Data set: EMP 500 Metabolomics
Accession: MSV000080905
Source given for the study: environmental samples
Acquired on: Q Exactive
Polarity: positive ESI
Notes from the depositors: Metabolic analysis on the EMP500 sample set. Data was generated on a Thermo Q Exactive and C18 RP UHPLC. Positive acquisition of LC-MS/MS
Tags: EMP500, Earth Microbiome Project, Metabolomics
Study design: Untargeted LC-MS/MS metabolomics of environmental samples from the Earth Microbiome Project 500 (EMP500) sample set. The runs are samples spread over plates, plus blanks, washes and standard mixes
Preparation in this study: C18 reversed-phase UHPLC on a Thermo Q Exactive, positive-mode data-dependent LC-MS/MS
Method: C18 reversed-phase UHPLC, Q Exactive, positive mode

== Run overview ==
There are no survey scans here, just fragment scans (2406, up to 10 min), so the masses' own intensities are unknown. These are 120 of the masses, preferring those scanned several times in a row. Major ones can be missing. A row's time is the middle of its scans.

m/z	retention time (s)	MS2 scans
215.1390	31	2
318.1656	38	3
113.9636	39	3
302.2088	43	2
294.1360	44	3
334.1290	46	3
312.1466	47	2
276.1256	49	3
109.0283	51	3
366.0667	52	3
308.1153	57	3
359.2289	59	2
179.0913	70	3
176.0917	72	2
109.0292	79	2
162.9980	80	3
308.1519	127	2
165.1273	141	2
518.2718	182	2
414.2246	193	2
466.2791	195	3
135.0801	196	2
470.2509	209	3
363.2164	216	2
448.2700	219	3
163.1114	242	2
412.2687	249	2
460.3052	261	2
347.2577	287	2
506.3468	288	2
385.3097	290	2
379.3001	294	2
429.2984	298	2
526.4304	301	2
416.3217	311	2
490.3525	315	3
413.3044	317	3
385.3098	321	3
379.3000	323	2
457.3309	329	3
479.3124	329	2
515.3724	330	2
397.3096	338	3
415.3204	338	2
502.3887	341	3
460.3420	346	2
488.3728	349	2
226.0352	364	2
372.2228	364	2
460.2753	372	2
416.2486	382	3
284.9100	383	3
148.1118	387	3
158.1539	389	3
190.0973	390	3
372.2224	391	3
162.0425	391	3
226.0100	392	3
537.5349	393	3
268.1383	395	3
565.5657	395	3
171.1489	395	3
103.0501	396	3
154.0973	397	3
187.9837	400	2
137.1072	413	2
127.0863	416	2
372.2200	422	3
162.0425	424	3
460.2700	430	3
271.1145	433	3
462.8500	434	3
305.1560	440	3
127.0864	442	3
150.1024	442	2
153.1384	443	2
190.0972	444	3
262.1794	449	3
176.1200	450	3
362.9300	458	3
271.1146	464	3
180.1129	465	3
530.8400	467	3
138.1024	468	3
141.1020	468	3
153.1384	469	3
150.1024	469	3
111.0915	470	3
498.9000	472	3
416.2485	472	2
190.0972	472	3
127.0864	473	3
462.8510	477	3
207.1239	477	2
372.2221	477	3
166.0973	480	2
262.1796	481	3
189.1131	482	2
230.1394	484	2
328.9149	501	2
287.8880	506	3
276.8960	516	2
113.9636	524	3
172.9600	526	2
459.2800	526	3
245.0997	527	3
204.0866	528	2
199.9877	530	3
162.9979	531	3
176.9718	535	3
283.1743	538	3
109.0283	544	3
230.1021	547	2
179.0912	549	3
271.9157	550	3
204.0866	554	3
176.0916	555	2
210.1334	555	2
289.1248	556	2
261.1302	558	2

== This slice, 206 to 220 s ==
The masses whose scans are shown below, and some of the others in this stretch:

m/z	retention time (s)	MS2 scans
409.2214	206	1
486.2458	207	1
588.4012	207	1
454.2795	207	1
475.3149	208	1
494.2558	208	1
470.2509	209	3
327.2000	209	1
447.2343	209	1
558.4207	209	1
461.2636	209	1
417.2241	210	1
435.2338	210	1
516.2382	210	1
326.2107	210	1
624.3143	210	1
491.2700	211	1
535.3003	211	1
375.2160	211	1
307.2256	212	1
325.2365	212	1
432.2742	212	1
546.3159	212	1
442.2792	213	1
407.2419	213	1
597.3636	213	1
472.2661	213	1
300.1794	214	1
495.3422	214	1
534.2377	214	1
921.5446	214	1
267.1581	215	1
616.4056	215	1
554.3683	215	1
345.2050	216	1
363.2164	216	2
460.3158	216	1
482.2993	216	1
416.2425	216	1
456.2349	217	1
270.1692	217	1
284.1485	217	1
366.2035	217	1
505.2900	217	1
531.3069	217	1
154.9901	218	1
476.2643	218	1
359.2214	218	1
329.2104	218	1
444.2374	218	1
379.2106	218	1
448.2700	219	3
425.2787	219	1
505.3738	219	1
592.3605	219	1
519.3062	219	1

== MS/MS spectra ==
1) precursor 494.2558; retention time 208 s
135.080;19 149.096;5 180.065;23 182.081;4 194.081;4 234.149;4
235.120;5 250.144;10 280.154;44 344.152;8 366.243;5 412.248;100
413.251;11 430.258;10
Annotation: C26H40NO6S+ fits the precursor's mass; [M+H]+ of C26H39NO6S. Structure not assigned.
Assigned peaks:
135.080 = C9H11O+
149.096 = C10H13O+
180.065 = C9H10NO3+
182.081 = C9H12NO3+
194.081 = C10H12NO3+
234.149 = C14H20NO2+
250.144 = C14H20NO3+
280.154 = C15H22NO4+
344.152 = C16H26NO5S+ (C10H14O lost)
366.243 = C24H32NO2+
412.248 = C25H34NO4+
430.258 = C25H36NO5+ (CH4OS lost)

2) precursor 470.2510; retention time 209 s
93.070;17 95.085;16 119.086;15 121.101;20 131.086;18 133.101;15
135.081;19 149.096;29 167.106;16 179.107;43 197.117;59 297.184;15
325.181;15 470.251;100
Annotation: Best ion formula, uncertain: C25H37NNaO6+. This scan alone may not settle the call.
Assigned peaks:
93.070 = C7H9+
95.085 = C7H11+
119.086 = C9H11+
121.101 = C9H13+
131.086 = C10H11+
133.101 = C10H13+
135.081 = C9H11O+
149.096 = C10H13O+
167.106 = C10H15O2+
179.107 = C11H15O2+
197.117 = C11H17O3+
297.184 = C20H25O2+ (C5H12NNaO4 lost)
325.181 = C21H25O3+
470.251 = precursor

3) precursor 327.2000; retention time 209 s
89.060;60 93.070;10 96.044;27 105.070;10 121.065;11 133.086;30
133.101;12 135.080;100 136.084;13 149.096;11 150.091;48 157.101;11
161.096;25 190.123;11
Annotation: Likely heptaethylene glycol, OCCOCCOCCOCCOCCOCCOCCO (C14H30O8, [M+H]+). This scan alone may not settle the call.
Structure candidates for C14H30O8 [M+H]+, most likely first:
heptaethylene glycol, OCCOCCOCCOCCOCCOCCOCCO (85%)
not listed (15%)
Assigned peaks:
89.060 = C4H9O2+ (*CCOCCO)
93.070 = C7H9+
105.070 = C8H9+
121.065 = C8H9O+
133.086 = C6H13O3+ (*CCOCCOCCO)
133.101 = C10H13+
135.080 = C9H11O+
149.096 = C10H13O+
157.101 = C12H13+
161.096 = C11H13O+

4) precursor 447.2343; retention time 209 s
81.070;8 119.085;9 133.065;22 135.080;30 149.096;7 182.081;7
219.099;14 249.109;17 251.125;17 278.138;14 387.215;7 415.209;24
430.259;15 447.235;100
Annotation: Likely formula C23H36O7 ([M+Na]+, ion C23H36NaO7+).
Assigned peaks:
81.070 = C6H9+
119.085 = C9H11+
133.065 = C9H9O+
135.080 = C9H11O+
149.096 = C10H13O+
219.099 = C11H16NaO3+
249.109 = C12H18NaO4+ (C11H18O3 lost)
251.125 = C12H20NaO4+ (C11H16O3 lost)
387.215 = C21H32NaO5+ (C2H4O2 lost)
415.209 = C22H32NaO6+ (CH4O lost)
447.235 = precursor

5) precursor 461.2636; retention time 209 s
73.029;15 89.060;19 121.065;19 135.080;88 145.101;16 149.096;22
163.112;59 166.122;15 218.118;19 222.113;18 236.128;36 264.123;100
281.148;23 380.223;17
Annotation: Best ion formula, uncertain: C25H37N2O6+.
Assigned peaks:
73.029 = C3H5O2+
121.065 = C8H9O+
135.080 = C9H11O+
145.101 = C11H13+
149.096 = C10H13O+
163.112 = C11H15O+
166.122 = C10H16NO+
218.118 = C13H16NO2+
222.113 = C12H16NO3+
236.128 = C13H18NO3+
264.123 = C14H18NO4+ (C11H19NO2 lost)
281.148 = C14H21N2O4+ (C11H16O2 lost)
380.223 = C24H30NO3+

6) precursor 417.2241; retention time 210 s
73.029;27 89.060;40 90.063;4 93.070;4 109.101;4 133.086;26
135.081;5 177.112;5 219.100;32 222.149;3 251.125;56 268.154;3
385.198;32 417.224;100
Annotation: Likely formula C22H34O6 ([M+Na]+, ion C22H34NaO6+).
Assigned peaks:
73.029 = C3H5O2+
93.070 = C7H9+
109.101 = C8H13+
135.081 = C9H11O+
219.100 = C11H16NaO3+ (C11H18O3 lost)
251.125 = C12H20NaO4+ (C10H14O2 lost)
385.198 = C21H30NaO5+ (CH4O lost)
417.224 = precursor

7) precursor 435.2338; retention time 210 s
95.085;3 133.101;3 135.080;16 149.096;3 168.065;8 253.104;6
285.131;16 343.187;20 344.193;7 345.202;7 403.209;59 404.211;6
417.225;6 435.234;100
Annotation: Best ion formula, uncertain: C22H36NaO7+. Another ion of the same compound would help confirm this.
Assigned peaks:
95.085 = C7H11+
133.101 = C10H13+
135.080 = C9H11O+
149.096 = C10H13O+
253.104 = C11H18NaO5+ (C11H18O2 lost)
285.131 = C12H22NaO6+ (C10H14O lost)
343.187 = C19H28NaO4+ (C3H8O3 lost)
403.209 = C21H32NaO6+ (CH4O lost)
417.225 = C22H34NaO6+ (H2O lost)
435.234 = precursor

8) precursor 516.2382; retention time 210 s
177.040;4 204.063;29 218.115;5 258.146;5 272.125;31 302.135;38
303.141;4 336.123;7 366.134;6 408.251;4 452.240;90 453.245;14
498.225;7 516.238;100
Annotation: Comes out with scan 1, and the two masses fit one molecule, C26H39NO6S, as [M+H]+ there and [M+Na]+ here. From this scan alone: Tentative formulas, best first: C26H39NNaO6S+, score 0.21; C21H43NO9PS+, score 0.10.

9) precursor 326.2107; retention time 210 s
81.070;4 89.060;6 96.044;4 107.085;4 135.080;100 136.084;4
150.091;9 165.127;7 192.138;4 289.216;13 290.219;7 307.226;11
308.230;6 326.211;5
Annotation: Composition C21H28NO2+; not identified further.
Assigned peaks:
107.085 = C8H11+
135.080 = C9H11O+ (C12H17NO lost)
150.091 = C9H12NO+ (C12H16O lost)
165.127 = C11H17O+ (C10H11NO lost)
326.211 = precursor

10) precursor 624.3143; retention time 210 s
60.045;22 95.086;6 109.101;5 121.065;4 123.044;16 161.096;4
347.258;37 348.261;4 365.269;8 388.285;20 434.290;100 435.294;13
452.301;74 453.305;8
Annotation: Low-mass fragments fit 123.044 C7H7O2+, 109.101 C8H13+, 95.086 C7H11+, 60.045 C2H6NO+.

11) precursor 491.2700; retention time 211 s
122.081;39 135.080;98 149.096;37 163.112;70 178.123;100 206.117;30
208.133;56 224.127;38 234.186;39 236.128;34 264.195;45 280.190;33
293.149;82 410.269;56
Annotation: Low-mass fragments fit 163.112 C11H15O+, 149.096 C10H13O+, 135.080 C9H11O+, 122.081 C4H12NO3+.

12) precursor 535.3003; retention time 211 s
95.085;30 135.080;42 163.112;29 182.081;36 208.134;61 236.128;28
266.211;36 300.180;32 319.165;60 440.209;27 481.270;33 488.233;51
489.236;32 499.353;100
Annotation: Best ion formula, uncertain: C28H43N2O8+.
Assigned peaks:
95.085 = C7H11+
135.080 = C9H11O+
163.112 = C11H15O+
182.081 = C9H12NO3+
208.134 = C12H18NO2+
236.128 = C13H18NO3+
266.211 = C16H28NO2+
300.180 = C15H26NO5+
319.165 = C17H23N2O4+
481.270 = C28H37N2O5+ (3 H2O lost)
489.236 = C26H35NO8+•

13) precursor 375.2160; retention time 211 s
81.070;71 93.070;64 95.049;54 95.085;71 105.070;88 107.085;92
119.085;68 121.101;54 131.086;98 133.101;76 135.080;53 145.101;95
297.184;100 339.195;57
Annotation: Likely formula C22H30O5 ([M+H]+, ion C22H31O5+).
Structure candidates for C22H30O5 [M+H]+, most likely first:
COC(=O)CC1=CC2CC3C1(CCC(C)C3(C)CCC1=CC(=O)OC1)CO2 (9%)
CC(=CCCC1=CCOC1=O)CC=CC1(C)CCC(C2(C)CCC(=O)O2)O1 (7%)
COC1C=C(CCCC(C)C=CCC(C)=CCCC2=CC(=O)OC2)C(=O)O1 (in silico) (3%)
not listed (81%)
Assigned peaks:
81.070 = C6H9+
93.070 = C7H9+
95.049 = C6H7O+
95.085 = C7H11+
105.070 = C8H9+
107.085 = C8H11+
119.085 = C9H11+
121.101 = C9H13+
131.086 = C10H11+
133.101 = C10H13+
135.080 = C9H11O+
145.101 = C11H13+
297.184 = C20H25O2+ (C2H6O3 lost)
339.195 = C22H27O3+ (2 H2O lost)

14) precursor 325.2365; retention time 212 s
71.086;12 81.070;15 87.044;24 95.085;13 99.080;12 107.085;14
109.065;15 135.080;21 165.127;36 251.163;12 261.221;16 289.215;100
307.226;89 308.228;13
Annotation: Likely formula C19H32O4 ([M+H]+, ion C19H33O4+).
Assigned peaks:
71.086 = C5H11+
81.070 = C6H9+
87.044 = C4H7O2+
95.085 = C7H11+
99.080 = C6H11O+
107.085 = C8H11+
109.065 = C7H9O+
135.080 = C9H11O+ (C10H22O3 lost)
165.127 = C11H17O+ (C8H16O3 lost)
251.163 = C15H23O3+ (C4H10O lost)
261.221 = C18H29O+ (CH2O2 + H2O lost)
289.215 = C19H29O2+ (2 H2O lost)
307.226 = C19H31O3+ (H2O lost)

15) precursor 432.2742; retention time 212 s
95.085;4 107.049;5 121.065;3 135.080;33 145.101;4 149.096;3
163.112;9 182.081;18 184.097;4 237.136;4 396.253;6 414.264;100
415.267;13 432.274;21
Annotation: Composition C25H38NO5+; not identified further.
Assigned peaks:
107.049 = C7H7O+
135.080 = C9H11O+
163.112 = C11H15O+
182.081 = C9H12NO3+
184.097 = C9H14NO3+
396.253 = C25H34NO3+ (2 H2O lost)
414.264 = C25H36NO4+ (H2O lost)
432.274 = precursor

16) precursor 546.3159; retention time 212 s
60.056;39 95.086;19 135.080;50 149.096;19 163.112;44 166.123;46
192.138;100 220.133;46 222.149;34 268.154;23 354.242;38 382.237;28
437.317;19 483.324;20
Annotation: Low-mass fragments fit 166.123 C10H16NO+, 163.112 C11H15O+, 149.096 C10H13O+, 135.080 C9H11O+, 95.086 C7H11+. Tentative formulas, best first: C29H44N3O7+, score 0.50.

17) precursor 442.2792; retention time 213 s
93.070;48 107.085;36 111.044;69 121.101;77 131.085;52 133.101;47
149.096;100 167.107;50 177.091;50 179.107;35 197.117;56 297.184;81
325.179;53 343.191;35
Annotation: Comes out with scan 4, and together they fit one molecule, C23H36O7, as [M+Na]+ there and [M+NH4]+ here. So this ion is probably C23H40NO7+.
Assigned peaks:
93.070 = C7H9+
107.085 = C8H11+
111.044 = C6H7O2+
121.101 = C9H13+
131.085 = C10H11+
133.101 = C10H13+
149.096 = C10H13O+
167.107 = C10H15O2+
177.091 = C11H13O2+
179.107 = C11H15O2+
197.117 = C11H17O3+
297.184 = C20H25O2+
325.179 = C21H25O3+
343.191 = C21H27O4+

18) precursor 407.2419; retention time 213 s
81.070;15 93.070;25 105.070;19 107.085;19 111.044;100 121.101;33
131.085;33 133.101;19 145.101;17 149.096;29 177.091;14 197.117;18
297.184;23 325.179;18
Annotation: Likely formula C23H34O6 ([M+H]+, ion C23H35O6+).
Assigned peaks:
81.070 = C6H9+
93.070 = C7H9+
105.070 = C8H9+
107.085 = C8H11+
111.044 = C6H7O2+
121.101 = C9H13+
131.085 = C10H11+
133.101 = C10H13+
145.101 = C11H13+
149.096 = C10H13O+
177.091 = C11H13O2+
197.117 = C11H17O3+
297.184 = C20H25O2+
325.179 = C21H25O3+

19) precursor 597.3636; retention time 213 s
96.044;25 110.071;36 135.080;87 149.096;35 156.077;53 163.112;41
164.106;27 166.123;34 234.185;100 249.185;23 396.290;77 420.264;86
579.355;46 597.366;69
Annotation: Precursor loses H2O to 579.355. Low-mass fragments fit 166.123 C10H16NO+, 163.112 C11H15O+, 156.077 C6H10N3O2+, 149.096 C10H13O+, 135.080 C9H11O+, 110.071 C5H8N3+, 96.044 C5H6NO+. Often a marker: 110.071 (histidine immonium); isomers are possible. Tentative formulas, best first: C33H49N4O6+, score 0.47.

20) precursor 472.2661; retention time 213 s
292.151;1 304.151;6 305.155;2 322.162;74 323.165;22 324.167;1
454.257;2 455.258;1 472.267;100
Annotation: Best ion formula, uncertain: C25H39NNaO6+.
Structure candidates for C25H39NO6 [M+Na]+, most likely first:
$:00in-source, COC(=O)C=CC(O)C(O)CCC(C)=CC1C=C(C)C(C)C2C(CC(C)C)NC(=O)C12O (9%)
CCCCCCC(C)C=C(C)C=CC(=O)NC1=CC(O)(CCCCC(=O)O)C(O)CC1=O (in silico) (3%)
not listed (88%)
Assigned peaks:
304.151 = C15H23NNaO4+ (C10H16O2 lost)
322.162 = C15H25NNaO5+ (C10H14O lost)
472.267 = precursor

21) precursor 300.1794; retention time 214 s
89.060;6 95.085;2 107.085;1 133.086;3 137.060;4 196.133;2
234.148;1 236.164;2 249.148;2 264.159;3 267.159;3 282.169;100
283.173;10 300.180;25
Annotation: The ion is best explained as C15H26NO5+.
Assigned peaks:
89.060 = C4H9O2+
137.060 = C8H9O2+ (C7H17NO3 lost)
282.169 = C15H24NO4+ (H2O lost)
300.180 = precursor

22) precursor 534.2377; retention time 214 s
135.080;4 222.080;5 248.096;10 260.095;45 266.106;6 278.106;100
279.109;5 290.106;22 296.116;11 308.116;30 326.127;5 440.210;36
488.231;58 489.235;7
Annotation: Precursor loses CH2O2 to 488.231.

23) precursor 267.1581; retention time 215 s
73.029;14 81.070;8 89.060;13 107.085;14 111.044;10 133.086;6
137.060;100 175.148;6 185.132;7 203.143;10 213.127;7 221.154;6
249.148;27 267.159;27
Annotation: Composition C15H23O4+; not identified further.
Assigned peaks:
73.029 = C3H5O2+ (C12H18O2 lost)
81.070 = C6H9+ (C9H14O4 lost)
107.085 = C8H11+ (C7H12O4 lost)
111.044 = C6H7O2+ (C9H16O2 lost)
137.060 = C8H9O2+ (C7H14O2 lost)
175.148 = C13H19+ (C2H4O4 lost)
185.132 = C14H17+
203.143 = C14H19O+ (CH2O2 + H2O lost)
213.127 = C15H17O+ (3 H2O lost)
221.154 = C14H21O2+ (CH2O2 lost)
249.148 = C15H21O3+ (H2O lost)
267.159 = precursor

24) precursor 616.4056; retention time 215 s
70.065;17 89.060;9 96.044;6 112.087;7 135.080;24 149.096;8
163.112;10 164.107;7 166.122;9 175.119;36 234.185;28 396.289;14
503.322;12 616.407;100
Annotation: Low-mass fragments fit 164.107 C10H14NO+, 163.112 C11H15O+, 149.096 C10H13O+, 135.080 C9H11O+, 112.087 C5H10N3+, 96.044 C5H6NO+, 89.060 C4H9O2+, 70.065 C4H8N+. Often a marker: 89.060 (polyethylene glycol unit), 70.065 (proline immonium); isomers are possible.

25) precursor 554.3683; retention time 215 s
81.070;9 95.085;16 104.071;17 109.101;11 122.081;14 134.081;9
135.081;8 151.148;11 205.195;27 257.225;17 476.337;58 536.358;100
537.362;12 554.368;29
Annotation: Composition C30H52NO8+; not identified further.
Assigned peaks:
81.070 = C6H9+
95.085 = C7H11+
104.071 = C4H10NO2+
109.101 = C8H13+
122.081 = C4H12NO3+
134.081 = C5H12NO3+
135.081 = C9H11O+
151.148 = C11H19+
205.195 = C15H25+
257.225 = C19H29+
476.337 = C28H46NO5+ (C2H6O3 lost)
536.358 = C30H50NO7+ (H2O lost)
554.368 = precursor

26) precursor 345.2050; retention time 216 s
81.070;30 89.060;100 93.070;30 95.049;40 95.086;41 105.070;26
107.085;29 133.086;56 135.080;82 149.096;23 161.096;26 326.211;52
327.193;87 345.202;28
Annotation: Likely formula C21H28O4 ([M+H]+, ion C21H29O4+).
Structure candidates for C21H28O4 [M+H]+, most likely first:
CC(=CCCC1C(=O)OC2OC21)CCC=C(C)CCCc1ccoc1 (in silico) (11%)
not listed (89%)
Assigned peaks:
81.070 = C6H9+
93.070 = C7H9+
95.049 = C6H7O+
95.086 = C7H11+
105.070 = C8H9+
107.085 = C8H11+
135.080 = C9H11O+
149.096 = C10H13O+ (C11H16O3 lost)
161.096 = C11H13O+ (C10H16O3 lost)
345.202 = precursor

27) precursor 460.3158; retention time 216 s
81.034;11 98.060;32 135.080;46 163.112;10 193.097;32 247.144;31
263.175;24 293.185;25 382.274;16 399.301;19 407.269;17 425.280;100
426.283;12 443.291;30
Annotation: Best ion formula, uncertain: C26H42N3O4+.
Assigned peaks:
81.034 = C5H5O+
98.060 = C5H8NO+
135.080 = C9H11O+
163.112 = C11H15O+
193.097 = C10H13N2O2+
247.144 = C14H19N2O2+
263.175 = C15H23N2O2+ (C11H19NO2 lost)
293.185 = C16H25N2O3+ (C10H17NO lost)
382.274 = C25H36NO2+ (CH6N2O2 lost)
399.301 = C25H39N2O2+ (CH3NO2 lost)
407.269 = C26H35N2O2+ (2 H2O + NH3 lost)
425.280 = C26H37N2O3+ (H2O + NH3 lost)
443.291 = C26H39N2O4+ (NH3 lost)

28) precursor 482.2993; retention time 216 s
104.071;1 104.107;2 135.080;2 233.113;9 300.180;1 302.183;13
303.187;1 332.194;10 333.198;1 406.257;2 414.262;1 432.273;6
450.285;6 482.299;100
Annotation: Low-mass fragments fit 135.080 C9H11O+, 104.107 C5H14NO+, 104.071 C4H10NO2+.

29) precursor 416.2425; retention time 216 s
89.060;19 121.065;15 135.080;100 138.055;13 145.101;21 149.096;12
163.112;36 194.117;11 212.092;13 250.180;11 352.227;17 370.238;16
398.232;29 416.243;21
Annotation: Likely formula C24H33NO5 ([M+H]+, ion C24H34NO5+).
Assigned peaks:
121.065 = C8H9O+
135.080 = C9H11O+
138.055 = C7H8NO2+
145.101 = C11H13+
149.096 = C10H13O+
163.112 = C11H15O+
194.117 = C11H16NO2+
212.092 = C10H14NO4+
250.180 = C15H24NO2+ (C9H10O3 lost)
352.227 = C23H30NO2+ (CH2O2 + H2O lost)
370.238 = C23H32NO3+ (CH2O2 lost)
398.232 = C24H32NO4+ (H2O lost)
416.243 = precursor

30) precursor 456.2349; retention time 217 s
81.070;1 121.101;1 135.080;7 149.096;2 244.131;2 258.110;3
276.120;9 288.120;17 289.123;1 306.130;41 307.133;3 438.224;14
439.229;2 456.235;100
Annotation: Best ion formula, uncertain: C24H35NNaO6+. Another ion of the same compound would help confirm this.
Assigned peaks:
135.080 = C9H11O+
149.096 = C10H13O+
244.131 = C13H19NNaO2+
258.110 = C13H17NNaO3+ (C11H18O3 lost)
276.120 = C13H19NNaO4+ (C11H16O2 lost)
288.120 = C14H19NNaO4+ (C10H16O2 lost)
306.130 = C14H21NNaO5+ (C10H14O lost)
438.224 = C24H33NNaO5+ (H2O lost)
456.235 = precursor

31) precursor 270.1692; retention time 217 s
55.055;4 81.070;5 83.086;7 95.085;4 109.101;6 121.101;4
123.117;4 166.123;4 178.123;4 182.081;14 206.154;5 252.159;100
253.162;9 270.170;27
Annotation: Composition C14H24NO4+; not identified further.
Assigned peaks:
81.070 = C6H9+ (C8H15NO4 lost)
83.086 = C6H11+ (C8H13NO4 lost)
95.085 = C7H11+ (C7H13NO4 lost)
109.101 = C8H13+ (C6H11NO4 lost)
182.081 = C9H12NO3+ (C5H12O lost)
206.154 = C13H20NO+ (CH2O2 + H2O lost)
252.159 = C14H22NO3+ (H2O lost)
270.170 = precursor

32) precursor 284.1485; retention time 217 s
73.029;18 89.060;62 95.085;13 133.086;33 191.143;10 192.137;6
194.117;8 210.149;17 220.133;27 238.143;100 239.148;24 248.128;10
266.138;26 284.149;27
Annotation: Best ion formula, uncertain: C14H22NO5+.
Assigned peaks:
73.029 = C3H5O2+
89.060 = C4H9O2+ (C10H13NO3 lost)
95.085 = C7H11+ (C7H11NO5 lost)
133.086 = C6H13O3+ (C8H9NO2 lost)
191.143 = C13H19O+ (CH3NO4 lost)
194.117 = C11H16NO2+ (C3H6O3 lost)
210.149 = C12H20NO2+ (C2H2O3 lost)
220.133 = C13H18NO2+ (CH2O2 + H2O lost)
238.143 = C13H20NO3+ (CH2O2 lost)
248.128 = C14H18NO3+ (2 H2O lost)
266.138 = C14H20NO4+ (H2O lost)
284.149 = precursor

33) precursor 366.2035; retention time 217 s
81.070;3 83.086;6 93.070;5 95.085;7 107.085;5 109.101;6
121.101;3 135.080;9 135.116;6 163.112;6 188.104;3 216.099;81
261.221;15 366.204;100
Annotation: Best ion formula, uncertain: C21H29NNaO3+.
Assigned peaks:
81.070 = C6H9+
83.086 = C6H11+
93.070 = C7H9+
95.085 = C7H11+
107.085 = C8H11+
109.101 = C8H13+
135.080 = C9H11O+
135.116 = C10H15+
163.112 = C11H15O+
216.099 = C11H15NNaO2+ (C10H14O lost)
261.221 = C18H29O+ (C3NNaO2 lost)
366.204 = precursor

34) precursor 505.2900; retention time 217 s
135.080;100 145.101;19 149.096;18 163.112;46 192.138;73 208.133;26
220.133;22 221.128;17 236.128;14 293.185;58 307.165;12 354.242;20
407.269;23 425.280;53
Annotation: Likely formula C27H40N2O7 ([M+H]+, ion C27H41N2O7+).
Assigned peaks:
135.080 = C9H11O+
145.101 = C11H13+
149.096 = C10H13O+
163.112 = C11H15O+
192.138 = C12H18NO+
208.133 = C12H18NO2+
220.133 = C13H18NO2+
221.128 = C12H17N2O2+
236.128 = C13H18NO3+
293.185 = C16H25N2O3+
307.165 = C16H23N2O4+ (C11H18O3 lost)
354.242 = C23H32NO2+ (C4H9NO5 lost)
407.269 = C26H35N2O2+
425.280 = C26H37N2O3+ (CH4O4 lost)

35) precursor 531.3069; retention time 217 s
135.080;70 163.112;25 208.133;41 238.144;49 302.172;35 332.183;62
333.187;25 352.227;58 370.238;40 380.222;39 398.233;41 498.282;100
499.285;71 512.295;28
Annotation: Low-mass fragments fit 163.112 C11H15O+, 135.080 C9H11O+.

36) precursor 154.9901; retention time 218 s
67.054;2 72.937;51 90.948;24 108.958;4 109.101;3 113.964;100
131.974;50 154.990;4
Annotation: Reads as inorganic or metal-containing ion.

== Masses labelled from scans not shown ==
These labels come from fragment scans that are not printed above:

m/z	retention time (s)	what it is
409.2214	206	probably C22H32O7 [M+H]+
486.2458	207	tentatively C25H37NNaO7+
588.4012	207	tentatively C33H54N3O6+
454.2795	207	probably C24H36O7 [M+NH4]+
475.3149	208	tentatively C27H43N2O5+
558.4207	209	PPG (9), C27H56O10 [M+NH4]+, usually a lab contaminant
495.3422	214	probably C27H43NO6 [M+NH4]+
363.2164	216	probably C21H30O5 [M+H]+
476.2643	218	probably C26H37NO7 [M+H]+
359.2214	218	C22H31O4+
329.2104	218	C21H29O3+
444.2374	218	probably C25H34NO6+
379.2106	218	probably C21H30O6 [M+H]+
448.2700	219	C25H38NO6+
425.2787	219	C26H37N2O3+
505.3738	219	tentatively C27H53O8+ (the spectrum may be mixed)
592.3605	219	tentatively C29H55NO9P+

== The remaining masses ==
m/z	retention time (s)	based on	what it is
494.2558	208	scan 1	probably C26H39NO6S [M+H]+
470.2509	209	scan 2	tentatively C25H37NNaO6+
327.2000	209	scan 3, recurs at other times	likely heptaethylene glycol, C14H30O8 [M+H]+, usually a lab contaminant (perhaps background, or a peak's tail)
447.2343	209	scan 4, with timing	probably [M+Na]+ of the molecule that gives 442.2792 (C23H36O7)
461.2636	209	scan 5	tentatively C25H37N2O6+
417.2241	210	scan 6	probably C22H34O6 [M+Na]+
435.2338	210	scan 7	tentatively C22H36NaO7+
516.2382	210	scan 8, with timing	probably [M+Na]+ of the molecule that gives 494.2558 (C26H39NO6S)
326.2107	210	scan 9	C21H28NO2+
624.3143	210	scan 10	unlabelled
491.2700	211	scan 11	unlabelled
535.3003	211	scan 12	tentatively C28H43N2O8+
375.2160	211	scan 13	probably C22H30O5 [M+H]+
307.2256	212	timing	probably [M+H-H2O]+ of the molecule that gives 325.2365 (C19H32O4)
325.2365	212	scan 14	probably C19H32O4 [M+H]+
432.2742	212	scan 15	C25H38NO5+
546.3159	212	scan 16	unlabelled
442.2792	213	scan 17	probably C23H36O7 [M+NH4]+
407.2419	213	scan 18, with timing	probably [M+H-H2O]+ of the molecule that gives 442.2792 (C23H36O7)
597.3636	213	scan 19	unlabelled
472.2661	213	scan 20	tentatively C25H39NNaO6+
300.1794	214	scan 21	C15H26NO5+
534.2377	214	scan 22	unlabelled
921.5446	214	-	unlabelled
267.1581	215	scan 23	C15H23O4+
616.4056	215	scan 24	unlabelled
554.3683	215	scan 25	C30H52NO8+
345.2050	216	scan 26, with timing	probably [M+H-H2O]+ of the molecule that gives 363.2164 (C21H30O5)
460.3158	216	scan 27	tentatively C26H42N3O4+
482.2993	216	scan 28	unlabelled
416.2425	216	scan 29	probably C24H33NO5 [M+H]+
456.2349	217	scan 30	tentatively C24H35NNaO6+
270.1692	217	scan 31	C14H24NO4+
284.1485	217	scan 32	tentatively C14H22NO5+
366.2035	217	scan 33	tentatively C21H29NNaO3+
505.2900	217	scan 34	probably C27H40N2O7 [M+H]+
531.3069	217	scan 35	unlabelled
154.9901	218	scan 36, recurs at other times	probably an inorganic or metal-containing ion (perhaps background, or a peak's tail)
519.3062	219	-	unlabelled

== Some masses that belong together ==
- At 208 s, 2 masses probably come from one molecule, C26H39NO6S: 494.2558 [M+H]+ and 516.2382 [M+Na]+.
- At 212 s, 2 masses probably come from one molecule, C19H32O4: 325.2365 [M+H]+ and 307.2256 [M+H-H2O]+.
- At 213 s, 3 masses probably come from one molecule, C23H36O7: 442.2792 [M+NH4]+, 447.2343 [M+Na]+ and 407.2419 [M+H-H2O]+.
- At 216 s, 2 masses probably come from one molecule, C21H30O5: 363.2164 [M+H]+ and 345.2050 [M+H-H2O]+.